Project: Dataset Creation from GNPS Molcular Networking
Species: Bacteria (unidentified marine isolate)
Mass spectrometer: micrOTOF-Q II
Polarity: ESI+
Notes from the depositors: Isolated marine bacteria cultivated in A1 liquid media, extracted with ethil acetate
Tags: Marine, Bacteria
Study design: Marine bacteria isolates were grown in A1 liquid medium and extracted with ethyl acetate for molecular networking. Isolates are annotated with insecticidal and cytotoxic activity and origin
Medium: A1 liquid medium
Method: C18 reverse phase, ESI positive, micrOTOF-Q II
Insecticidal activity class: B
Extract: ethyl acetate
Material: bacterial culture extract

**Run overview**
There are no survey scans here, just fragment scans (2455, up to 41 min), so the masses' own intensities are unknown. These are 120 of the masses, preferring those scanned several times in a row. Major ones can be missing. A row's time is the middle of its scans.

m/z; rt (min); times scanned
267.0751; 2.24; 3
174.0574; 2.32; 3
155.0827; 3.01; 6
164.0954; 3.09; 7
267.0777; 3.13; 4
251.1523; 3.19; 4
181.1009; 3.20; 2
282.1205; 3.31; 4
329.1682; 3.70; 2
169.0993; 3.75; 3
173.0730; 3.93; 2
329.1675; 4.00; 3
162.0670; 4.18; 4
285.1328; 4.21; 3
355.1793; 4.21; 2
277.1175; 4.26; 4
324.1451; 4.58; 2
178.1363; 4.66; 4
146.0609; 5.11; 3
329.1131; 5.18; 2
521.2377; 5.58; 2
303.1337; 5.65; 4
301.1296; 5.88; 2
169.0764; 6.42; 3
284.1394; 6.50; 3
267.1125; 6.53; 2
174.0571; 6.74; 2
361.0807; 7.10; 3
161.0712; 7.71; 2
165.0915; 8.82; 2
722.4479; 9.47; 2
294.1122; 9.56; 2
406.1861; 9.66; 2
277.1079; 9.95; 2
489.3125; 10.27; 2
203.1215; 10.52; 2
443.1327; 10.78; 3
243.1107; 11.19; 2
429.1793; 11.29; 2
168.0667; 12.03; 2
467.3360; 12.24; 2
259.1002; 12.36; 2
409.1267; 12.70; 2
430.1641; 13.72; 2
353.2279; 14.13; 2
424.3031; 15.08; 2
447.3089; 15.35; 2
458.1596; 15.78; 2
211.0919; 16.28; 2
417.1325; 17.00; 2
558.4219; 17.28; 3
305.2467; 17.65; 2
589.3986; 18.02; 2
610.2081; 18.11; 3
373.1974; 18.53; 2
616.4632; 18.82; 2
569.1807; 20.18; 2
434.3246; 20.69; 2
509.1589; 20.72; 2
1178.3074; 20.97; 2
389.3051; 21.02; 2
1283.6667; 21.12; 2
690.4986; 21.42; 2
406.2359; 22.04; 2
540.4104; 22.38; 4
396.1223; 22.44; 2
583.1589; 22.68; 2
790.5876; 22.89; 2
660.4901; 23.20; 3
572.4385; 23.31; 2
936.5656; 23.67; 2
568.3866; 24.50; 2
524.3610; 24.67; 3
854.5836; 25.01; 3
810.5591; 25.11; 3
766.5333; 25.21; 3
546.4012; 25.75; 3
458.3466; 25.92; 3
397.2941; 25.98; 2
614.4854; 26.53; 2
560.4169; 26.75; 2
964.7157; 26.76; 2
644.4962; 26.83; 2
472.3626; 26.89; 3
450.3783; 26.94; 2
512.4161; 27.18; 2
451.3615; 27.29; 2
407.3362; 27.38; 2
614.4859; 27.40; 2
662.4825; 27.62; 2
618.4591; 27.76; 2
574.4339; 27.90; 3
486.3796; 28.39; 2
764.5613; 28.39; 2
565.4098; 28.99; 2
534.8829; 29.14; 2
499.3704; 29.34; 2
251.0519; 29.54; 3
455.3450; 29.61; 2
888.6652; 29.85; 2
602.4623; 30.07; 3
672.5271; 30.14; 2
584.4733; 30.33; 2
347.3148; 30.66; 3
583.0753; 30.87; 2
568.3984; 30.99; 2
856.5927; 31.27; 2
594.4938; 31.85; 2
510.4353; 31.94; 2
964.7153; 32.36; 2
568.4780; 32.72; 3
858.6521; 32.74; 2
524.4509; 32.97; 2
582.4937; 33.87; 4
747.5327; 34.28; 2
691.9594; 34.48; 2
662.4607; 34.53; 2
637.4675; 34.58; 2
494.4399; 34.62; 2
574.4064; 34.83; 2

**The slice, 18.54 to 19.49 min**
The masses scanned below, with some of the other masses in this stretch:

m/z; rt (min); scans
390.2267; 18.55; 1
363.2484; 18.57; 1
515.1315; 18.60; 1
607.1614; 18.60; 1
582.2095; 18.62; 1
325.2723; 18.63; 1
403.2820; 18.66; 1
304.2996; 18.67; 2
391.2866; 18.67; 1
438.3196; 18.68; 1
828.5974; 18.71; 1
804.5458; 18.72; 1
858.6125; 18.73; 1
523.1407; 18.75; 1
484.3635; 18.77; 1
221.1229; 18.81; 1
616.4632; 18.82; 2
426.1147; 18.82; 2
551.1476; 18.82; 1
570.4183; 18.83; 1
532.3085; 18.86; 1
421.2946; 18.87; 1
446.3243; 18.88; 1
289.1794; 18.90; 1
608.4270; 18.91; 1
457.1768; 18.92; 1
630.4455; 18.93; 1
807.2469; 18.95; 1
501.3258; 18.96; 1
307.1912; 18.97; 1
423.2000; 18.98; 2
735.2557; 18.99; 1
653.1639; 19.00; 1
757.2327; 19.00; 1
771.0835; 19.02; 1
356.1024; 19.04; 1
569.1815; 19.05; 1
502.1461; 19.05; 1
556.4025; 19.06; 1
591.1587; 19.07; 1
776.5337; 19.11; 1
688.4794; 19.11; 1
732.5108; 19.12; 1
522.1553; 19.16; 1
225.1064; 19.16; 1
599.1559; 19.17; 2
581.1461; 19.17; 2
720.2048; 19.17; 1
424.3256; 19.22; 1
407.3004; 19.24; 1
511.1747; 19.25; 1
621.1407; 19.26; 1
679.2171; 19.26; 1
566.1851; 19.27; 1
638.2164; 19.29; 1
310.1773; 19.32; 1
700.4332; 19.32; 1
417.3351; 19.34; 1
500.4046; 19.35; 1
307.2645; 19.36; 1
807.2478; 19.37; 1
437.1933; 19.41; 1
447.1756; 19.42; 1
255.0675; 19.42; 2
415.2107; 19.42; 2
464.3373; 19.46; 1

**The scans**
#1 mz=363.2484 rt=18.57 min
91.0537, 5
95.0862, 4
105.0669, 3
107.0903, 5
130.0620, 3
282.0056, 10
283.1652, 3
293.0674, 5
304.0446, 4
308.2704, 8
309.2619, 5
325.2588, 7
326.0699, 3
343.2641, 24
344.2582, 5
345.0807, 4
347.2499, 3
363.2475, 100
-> Small ions: 95.0862 C7H11+. No formula scored well. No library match.

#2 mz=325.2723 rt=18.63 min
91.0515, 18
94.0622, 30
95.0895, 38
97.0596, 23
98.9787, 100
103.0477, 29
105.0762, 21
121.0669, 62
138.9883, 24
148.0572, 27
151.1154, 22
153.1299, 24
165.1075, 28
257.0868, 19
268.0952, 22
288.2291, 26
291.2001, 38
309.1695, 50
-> Tentative composition C20H37O3+. The call may need more than this one scan. Some main peaks are unassigned, so the spectrum may be mixed.

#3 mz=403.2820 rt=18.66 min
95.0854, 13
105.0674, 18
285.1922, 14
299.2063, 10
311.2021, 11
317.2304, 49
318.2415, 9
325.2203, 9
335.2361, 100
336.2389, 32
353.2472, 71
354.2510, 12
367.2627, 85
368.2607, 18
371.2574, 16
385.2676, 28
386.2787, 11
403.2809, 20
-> Precursor loses H2O to 385.2676. Small ions: 95.0854 C7H11+. No formula scored well. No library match.

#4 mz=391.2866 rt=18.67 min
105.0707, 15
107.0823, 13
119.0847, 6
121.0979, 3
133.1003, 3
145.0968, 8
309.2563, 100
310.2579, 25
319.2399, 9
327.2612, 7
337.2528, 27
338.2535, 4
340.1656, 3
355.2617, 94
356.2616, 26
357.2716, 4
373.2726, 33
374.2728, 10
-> Neutral formula C24H38O4 ([M+H]+); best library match 12-Ketolithocholic acid, SMILES C(=O)(O)CCC(C)C1CCC2C3CCC4CC(O)CCC4(C)C3CC(=O)C12C. Stereochemistry is not determined. (Lipids and lipid-like molecules > Steroids and steroid derivatives).
Peak assignments: 373.2726: C24H37O3+ loss of H2O; 355.2617: C24H35O2+ loss of 2 H2O; 337.2528: C24H33O+ loss of 3 H2O; 319.2399: C24H31+; 309.2563: C23H33+

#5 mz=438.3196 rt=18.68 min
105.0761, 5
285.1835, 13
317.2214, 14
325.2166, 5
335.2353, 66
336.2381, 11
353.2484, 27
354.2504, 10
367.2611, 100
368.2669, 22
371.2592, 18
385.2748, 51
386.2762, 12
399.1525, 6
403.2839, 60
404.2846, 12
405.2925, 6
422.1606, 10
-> Likely formula C25H40O5 ([M+NH4]+, ion C25H44NO5+). Confidence 0.97. Likely class: Steroids and steroid derivatives.
Ranked candidates for C25H40O5 [M+NH4]+: COC(=O)CCC(C)C1CCC2C3C(=O)CC4CC(O)CCC4(C)C3CC(O)C12C, p=0.43; none of these, p=0.57
Peak assignments: 403.2839: C25H39O4+ loss of H2O + NH3; 385.2748: C25H37O3+ loss of 2 H2O + NH3; 371.2592: C24H35O3+; 367.2611: C25H35O2+; 353.2484: C24H33O2+; 335.2353: C24H31O+; 325.2166: C22H29O2+

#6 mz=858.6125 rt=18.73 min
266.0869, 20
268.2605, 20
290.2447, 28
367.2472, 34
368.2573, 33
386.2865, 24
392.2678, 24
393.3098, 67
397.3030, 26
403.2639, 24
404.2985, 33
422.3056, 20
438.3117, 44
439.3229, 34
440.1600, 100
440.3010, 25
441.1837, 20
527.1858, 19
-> Likely formula C25H40O5 ([2M+NH4]+, ion C50H84NO10+). Confidence 0.88. Likely class: Steroids and steroid derivatives. Another ion of the same compound would help confirm this.
Peak assignments: 440.3010: C24H42NO6+; 438.3117: C32H40N+; 404.2985: C21H42NO6+; 393.3098: C28H41O+; 368.2573: C24H34NO2+; 367.2472: C21H35O5+; 290.2447: C19H32NO+; 268.2605: C17H34NO+; 266.0869: C9H16NO8+

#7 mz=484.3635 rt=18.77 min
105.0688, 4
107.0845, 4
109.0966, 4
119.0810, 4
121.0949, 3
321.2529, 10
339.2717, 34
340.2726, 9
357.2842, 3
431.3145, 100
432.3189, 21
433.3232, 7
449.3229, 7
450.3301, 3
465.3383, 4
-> Composition C27H50NO6+; not identified further. Confidence 0.99. Likely class: Steroids and steroid derivatives.
Peak assignments: 449.3229: C27H45O5+ loss of H2O + NH3; 431.3145: C27H43O4+ loss of 2 H2O + NH3; 321.2529: C24H33+

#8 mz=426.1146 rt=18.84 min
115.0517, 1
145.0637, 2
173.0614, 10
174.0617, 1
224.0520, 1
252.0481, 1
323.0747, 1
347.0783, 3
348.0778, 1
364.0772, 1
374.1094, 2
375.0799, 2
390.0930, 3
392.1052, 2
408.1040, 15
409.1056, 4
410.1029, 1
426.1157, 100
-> Precursor loses H2O to 408.1040, 2 H2O to 390.0930. No formula scored well. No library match.

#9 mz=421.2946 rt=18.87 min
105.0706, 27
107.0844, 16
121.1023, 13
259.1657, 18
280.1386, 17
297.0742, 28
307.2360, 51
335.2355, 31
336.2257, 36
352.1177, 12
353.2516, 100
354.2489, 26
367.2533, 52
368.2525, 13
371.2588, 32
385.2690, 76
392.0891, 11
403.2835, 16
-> Tentative composition C25H41O5+. Some main peaks are unassigned, so the spectrum may be mixed.

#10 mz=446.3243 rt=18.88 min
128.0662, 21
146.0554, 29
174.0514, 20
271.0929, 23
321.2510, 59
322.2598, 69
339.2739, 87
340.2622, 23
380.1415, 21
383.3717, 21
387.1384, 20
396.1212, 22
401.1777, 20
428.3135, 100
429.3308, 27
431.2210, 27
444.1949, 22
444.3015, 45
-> Tentative composition C27H44NO4+. Some main peaks are unassigned, so the spectrum may be mixed.

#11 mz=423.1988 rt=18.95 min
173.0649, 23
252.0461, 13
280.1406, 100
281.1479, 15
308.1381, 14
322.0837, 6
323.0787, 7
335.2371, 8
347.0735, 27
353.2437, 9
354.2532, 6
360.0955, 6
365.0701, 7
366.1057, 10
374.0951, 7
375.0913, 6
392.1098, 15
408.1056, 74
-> Tentative composition C23H27N4O4+. This scan alone may not settle the call. Confidence 0.54.
Ranked candidates for C23H26N4O4 [M+H]+: CCC(C)C(NC(=O)c1cc2c(cn1)[nH]c1ccccc12)C(=O)N1CCCC1C(=O)O, p=0.08; CC(C)CC(NC(=O)c1cc2c(cn1)[nH]c1ccccc12)C(=O)N1CCCC1C(=O)O, p=0.07; none of these, p=0.85
Peak assignments: 323.0787: C16H11N4O4+; 322.0837: C17H12N3O4+; 308.1381: C18H18N3O2+; 281.1479: C14H21N2O4+; 173.0649: C5H9N4O3+

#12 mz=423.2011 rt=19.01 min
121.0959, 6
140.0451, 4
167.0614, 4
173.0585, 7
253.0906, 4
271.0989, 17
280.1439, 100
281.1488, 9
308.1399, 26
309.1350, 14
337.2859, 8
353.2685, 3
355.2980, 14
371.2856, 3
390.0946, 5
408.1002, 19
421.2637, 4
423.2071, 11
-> Likely formula C23H26N4O4 ([M+H]+, ion C23H27N4O4+). This scan alone may not settle the call. Confidence 0.79.
Ranked candidates for C23H26N4O4 [M+H]+: CCC(C)C(NC(=O)c1cc2c(cn1)[nH]c1ccccc12)C(=O)N1CCCC1C(=O)O, p=0.13; CC(C)CC(NC(=O)c1cc2c(cn1)[nH]c1ccccc12)C(=O)N1CCCC1C(=O)O, p=0.11; none of these, p=0.76
Peak assignments: 308.1399: C18H18N3O2+; 280.1439: C17H18N3O+; 173.0585: C11H9O2+; 140.0451: C5H6N3O2+; 121.0959: C4H13N2O2+

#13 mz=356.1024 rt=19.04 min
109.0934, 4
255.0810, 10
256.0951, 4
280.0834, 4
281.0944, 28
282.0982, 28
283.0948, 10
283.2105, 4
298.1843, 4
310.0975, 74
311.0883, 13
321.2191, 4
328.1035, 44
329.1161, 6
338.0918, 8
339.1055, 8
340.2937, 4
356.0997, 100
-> Tentative composition C21H14N3O3+. Confidence 0.61.
Peak assignments: 356.0997: precursor; 338.0918: C21H12N3O2+ loss of H2O; 328.1035: C20H14N3O2+ loss of CO; 310.0975: C20H12N3O+ loss of CH2O2; 255.0810: C19H11O+

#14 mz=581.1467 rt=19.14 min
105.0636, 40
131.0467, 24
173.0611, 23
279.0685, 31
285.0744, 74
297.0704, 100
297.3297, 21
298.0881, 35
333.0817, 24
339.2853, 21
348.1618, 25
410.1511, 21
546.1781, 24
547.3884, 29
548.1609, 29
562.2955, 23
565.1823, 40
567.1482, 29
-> Tentative composition C33H25O10+. Another ion of the same compound would help confirm this. Some main peaks are unassigned, so the spectrum may be mixed.

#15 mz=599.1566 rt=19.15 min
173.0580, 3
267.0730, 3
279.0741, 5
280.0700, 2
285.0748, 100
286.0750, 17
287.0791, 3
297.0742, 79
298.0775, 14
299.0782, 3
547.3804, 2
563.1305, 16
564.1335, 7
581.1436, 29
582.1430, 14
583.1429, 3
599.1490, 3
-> Likely formula C33H26O11 ([M+H]+, ion C33H27O11+). Confidence 0.76.
Ranked candidates for C33H26O11 [M+H]+: Cc1cc(=O)c2c(Cc3cc(O)c(Cc4c(O)cc(Cc5cccc6c5C(=O)CC(C)(O)O6)oc4=O)c(=O)o3)cccc2o1, p=0.18; none of these, p=0.82
Peak assignments: 599.1490: precursor; 581.1436: C33H25O10+ loss of H2O; 563.1305: C33H23O9+ loss of 2 H2O; 297.0742: C17H13O5+; 285.0748: C16H13O5+

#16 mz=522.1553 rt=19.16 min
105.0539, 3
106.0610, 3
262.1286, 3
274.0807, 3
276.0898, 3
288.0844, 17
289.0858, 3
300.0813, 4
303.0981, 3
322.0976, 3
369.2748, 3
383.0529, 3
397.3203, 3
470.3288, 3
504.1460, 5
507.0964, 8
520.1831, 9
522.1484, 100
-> Precursor loses H2O to 504.1460. Small ions: 105.0539 C4H9O3+. No formula scored well. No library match.

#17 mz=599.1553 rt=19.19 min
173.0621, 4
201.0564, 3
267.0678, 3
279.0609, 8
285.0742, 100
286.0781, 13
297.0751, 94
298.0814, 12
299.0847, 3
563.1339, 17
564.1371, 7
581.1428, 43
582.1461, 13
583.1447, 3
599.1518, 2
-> Likely formula C33H26O11 ([M+H]+, ion C33H27O11+). Confidence 0.77.
Ranked candidates for C33H26O11 [M+H]+: Cc1cc(=O)c2c(Cc3cc(O)c(Cc4c(O)cc(Cc5cccc6c5C(=O)CC(C)(O)O6)oc4=O)c(=O)o3)cccc2o1, p=0.18; none of these, p=0.82
Peak assignments: 599.1518: precursor; 581.1428: C33H25O10+ loss of H2O; 563.1339: C33H23O9+ loss of 2 H2O; 297.0751: C17H13O5+; 285.0742: C16H13O5+; 279.0609: C17H11O4+

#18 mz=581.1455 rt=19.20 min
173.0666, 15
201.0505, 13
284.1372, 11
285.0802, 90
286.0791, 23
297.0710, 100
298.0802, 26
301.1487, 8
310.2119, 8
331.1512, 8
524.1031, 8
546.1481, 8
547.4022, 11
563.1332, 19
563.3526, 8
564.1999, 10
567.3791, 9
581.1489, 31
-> Comes out with scan 15, and the two masses fit one molecule, C33H26O11, as [M+H]+ there and [M+H-H2O]+ here. So this ion is probably C33H25O10+.
Peak assignments: 563.1332: C33H23O9+ loss of H2O

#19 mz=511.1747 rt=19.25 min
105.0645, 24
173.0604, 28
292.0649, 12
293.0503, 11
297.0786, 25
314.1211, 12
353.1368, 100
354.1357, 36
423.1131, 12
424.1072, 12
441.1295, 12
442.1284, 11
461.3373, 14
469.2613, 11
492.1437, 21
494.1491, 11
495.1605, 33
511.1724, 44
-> Precursor loses NH3 to 494.1491. No formula scored well. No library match.

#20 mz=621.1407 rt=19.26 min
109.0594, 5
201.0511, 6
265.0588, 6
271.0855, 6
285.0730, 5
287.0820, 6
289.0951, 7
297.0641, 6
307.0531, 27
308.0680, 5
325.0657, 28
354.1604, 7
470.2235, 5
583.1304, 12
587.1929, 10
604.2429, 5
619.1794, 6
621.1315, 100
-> Ranked ion formulas (unconfirmed): C23H29N2O18+ 0.18. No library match.

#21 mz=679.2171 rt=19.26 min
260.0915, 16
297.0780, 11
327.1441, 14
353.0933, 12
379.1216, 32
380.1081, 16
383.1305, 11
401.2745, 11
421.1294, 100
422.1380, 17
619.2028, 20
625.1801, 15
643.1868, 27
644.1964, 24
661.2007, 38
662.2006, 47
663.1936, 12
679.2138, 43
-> Precursor loses H2O to 661.2007, 3 H2O to 625.1801. No formula scored well. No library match.

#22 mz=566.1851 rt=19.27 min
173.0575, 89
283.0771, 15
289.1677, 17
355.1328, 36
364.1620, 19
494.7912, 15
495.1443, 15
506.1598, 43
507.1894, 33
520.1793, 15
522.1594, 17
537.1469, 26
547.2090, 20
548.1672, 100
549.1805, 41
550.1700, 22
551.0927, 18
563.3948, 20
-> Precursor loses CH2O2 to 520.1793, C2H4O2 to 506.1598. No formula scored well. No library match.

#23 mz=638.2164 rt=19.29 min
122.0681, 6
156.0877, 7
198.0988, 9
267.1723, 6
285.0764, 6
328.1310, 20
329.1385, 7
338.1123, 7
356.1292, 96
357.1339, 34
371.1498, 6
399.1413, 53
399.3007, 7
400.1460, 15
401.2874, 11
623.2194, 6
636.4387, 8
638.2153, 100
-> Ranked ion formulas (unconfirmed): C29H40N3O9S2+ 0.12. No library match.

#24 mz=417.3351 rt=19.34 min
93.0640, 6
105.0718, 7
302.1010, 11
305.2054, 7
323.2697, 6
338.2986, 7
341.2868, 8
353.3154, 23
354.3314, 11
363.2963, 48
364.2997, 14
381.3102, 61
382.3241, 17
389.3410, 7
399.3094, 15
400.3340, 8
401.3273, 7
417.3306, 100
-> Tentative composition C27H45O3+. Confidence 0.59.
Peak assignments: 417.3306: precursor; 389.3410: C26H45O2+ loss of CO; 381.3102: C27H41O+ loss of 2 H2O; 353.3154: C26H41+ loss of CH2O2 + H2O; 323.2697: C24H35+

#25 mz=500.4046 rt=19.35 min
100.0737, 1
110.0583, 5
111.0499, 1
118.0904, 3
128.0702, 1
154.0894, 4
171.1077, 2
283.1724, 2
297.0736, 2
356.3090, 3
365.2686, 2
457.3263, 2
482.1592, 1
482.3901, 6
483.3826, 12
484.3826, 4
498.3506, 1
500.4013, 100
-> Precursor loses H2O to 482.3901. No formula scored well. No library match.

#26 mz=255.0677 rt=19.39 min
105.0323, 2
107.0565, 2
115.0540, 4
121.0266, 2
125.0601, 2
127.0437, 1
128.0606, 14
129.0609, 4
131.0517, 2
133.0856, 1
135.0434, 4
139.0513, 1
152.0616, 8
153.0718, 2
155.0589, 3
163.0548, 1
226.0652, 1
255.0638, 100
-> Tentative composition C15H11O4+. Confidence 0.59.
Peak assignments: 255.0638: precursor; 163.0548: C13H7+ loss of C2H4O4; 135.0434: C8H7O2+; 121.0266: C7H5O2+; 115.0540: C9H7+; 105.0323: C7H5O+

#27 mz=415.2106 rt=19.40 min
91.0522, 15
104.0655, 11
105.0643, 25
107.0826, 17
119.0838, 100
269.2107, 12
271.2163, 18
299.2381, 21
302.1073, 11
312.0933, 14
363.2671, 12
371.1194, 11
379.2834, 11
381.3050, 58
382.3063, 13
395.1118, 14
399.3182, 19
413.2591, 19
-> Tentative composition C24H31O6+. This scan alone may not settle the call. Some main peaks are unassigned, so the spectrum may be mixed.

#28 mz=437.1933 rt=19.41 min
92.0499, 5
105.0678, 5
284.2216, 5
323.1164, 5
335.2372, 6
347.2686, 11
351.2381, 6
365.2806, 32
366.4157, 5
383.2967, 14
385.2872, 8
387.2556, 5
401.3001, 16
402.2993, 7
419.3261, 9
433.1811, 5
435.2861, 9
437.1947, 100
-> Tentative composition C24H30NaO6+. Another ion of the same compound would help confirm this.

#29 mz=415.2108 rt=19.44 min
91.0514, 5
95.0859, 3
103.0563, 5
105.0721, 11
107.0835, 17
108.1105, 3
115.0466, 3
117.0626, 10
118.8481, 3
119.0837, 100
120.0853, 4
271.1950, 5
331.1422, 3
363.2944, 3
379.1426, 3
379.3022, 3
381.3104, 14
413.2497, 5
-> Tentative composition C24H31O6+. Confidence 0.81.
Peak assignments: 119.0837: C9H11+; 107.0835: C8H11+

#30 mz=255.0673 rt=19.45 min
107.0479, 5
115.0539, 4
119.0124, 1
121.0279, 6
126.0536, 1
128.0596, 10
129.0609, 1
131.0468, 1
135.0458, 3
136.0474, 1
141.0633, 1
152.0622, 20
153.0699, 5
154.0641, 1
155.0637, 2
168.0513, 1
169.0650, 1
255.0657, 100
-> Tentative composition C15H11O4+. Confidence 0.80.
Peak assignments: 255.0657: precursor; 169.0650: C12H9O+ loss of C3H2O3; 153.0699: C12H9+; 121.0279: C7H5O2+; 115.0539: C9H7+; 107.0479: C7H7O+

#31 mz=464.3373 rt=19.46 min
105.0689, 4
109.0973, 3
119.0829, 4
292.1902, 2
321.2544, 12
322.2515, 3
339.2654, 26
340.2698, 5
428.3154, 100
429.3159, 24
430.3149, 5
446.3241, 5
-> [M+H]+ of C27H45NO5; probably CC(CCC(=O)NCCC(=O)O)C1CCC2C3CCC4CC(O)CCC4(C)C3CC(O)C12C or a near isomer. Confidence 0.74. Likely class: Steroids and steroid derivatives.
Peak assignments: 446.3241: C27H44NO4+ loss of H2O; 428.3154: C27H42NO3+ loss of 2 H2O; 339.2654: C24H35O+; 321.2544: C24H33+

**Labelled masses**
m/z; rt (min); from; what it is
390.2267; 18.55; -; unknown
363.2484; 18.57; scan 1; unknown
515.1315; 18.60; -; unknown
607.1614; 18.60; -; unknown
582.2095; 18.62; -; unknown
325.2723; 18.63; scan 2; tentatively C20H37O3+ (the spectrum may be mixed)
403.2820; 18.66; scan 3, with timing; probably [M+H-H2O]+ of the molecule that gives 438.3196 (C25H40O5)
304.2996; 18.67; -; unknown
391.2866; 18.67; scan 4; putatively 12-Ketolithocholic acid, C24H38O4 [M+H]+
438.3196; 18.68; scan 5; probably C25H40O5 [M+NH4]+
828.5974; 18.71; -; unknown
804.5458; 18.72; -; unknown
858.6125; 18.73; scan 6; probably C25H40O5 [2M+NH4]+
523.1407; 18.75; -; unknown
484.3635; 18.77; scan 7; C27H50NO6+
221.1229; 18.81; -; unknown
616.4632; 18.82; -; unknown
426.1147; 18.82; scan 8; unknown
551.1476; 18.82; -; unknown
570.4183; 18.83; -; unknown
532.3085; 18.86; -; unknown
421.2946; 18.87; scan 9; tentatively C25H41O5+ (the spectrum may be mixed)
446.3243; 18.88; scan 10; tentatively C27H44NO4+ (the spectrum may be mixed)
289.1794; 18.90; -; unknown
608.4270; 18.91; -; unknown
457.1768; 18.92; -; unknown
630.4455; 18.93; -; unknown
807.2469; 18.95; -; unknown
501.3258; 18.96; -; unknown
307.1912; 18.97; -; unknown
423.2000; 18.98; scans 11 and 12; probably C23H26N4O4 [M+H]+
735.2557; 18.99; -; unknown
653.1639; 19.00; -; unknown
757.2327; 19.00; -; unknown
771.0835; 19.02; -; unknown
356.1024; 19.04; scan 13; tentatively C21H14N3O3+
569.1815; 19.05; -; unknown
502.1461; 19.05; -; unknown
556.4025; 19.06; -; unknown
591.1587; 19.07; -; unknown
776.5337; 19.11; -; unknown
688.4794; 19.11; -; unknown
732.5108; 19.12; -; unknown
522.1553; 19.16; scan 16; unknown
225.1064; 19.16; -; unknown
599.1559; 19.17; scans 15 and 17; probably C33H26O11 [M+H]+
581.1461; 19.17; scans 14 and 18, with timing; probably [M+H-H2O]+ of the molecule that gives 599.1559 (C33H26O11)
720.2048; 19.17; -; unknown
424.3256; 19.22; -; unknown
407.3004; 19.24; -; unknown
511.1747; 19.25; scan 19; unknown
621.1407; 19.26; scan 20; unknown
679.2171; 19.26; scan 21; unknown
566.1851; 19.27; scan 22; unknown
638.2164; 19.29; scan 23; unknown
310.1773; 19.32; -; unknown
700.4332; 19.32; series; probably a PEG-type polymer or detergent, one of a series with steps of C2H4O
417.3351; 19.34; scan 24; tentatively C27H45O3+
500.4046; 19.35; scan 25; unknown
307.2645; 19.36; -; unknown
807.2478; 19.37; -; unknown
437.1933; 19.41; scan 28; tentatively C24H30NaO6+
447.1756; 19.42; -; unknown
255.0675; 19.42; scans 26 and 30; tentatively C15H11O4+
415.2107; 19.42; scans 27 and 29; tentatively C24H31O6+ (the spectrum may be mixed)
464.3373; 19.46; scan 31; likely CC(CCC(=O)NCCC(=O)O)C1CCC2C3CCC4CC(O)CCC4(C)C3CC(O)C12C or an isomer, C27H45NO5 [M+H]+

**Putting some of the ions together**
- At 18.68 min, 2 masses probably come from one molecule, C25H40O5: 438.3196 [M+NH4]+ and 403.2820 [M+H-H2O]+.
- At 19.17 min, 2 masses probably come from one molecule, C33H26O11: 599.1559 [M+H]+ and 581.1461 [M+H-H2O]+.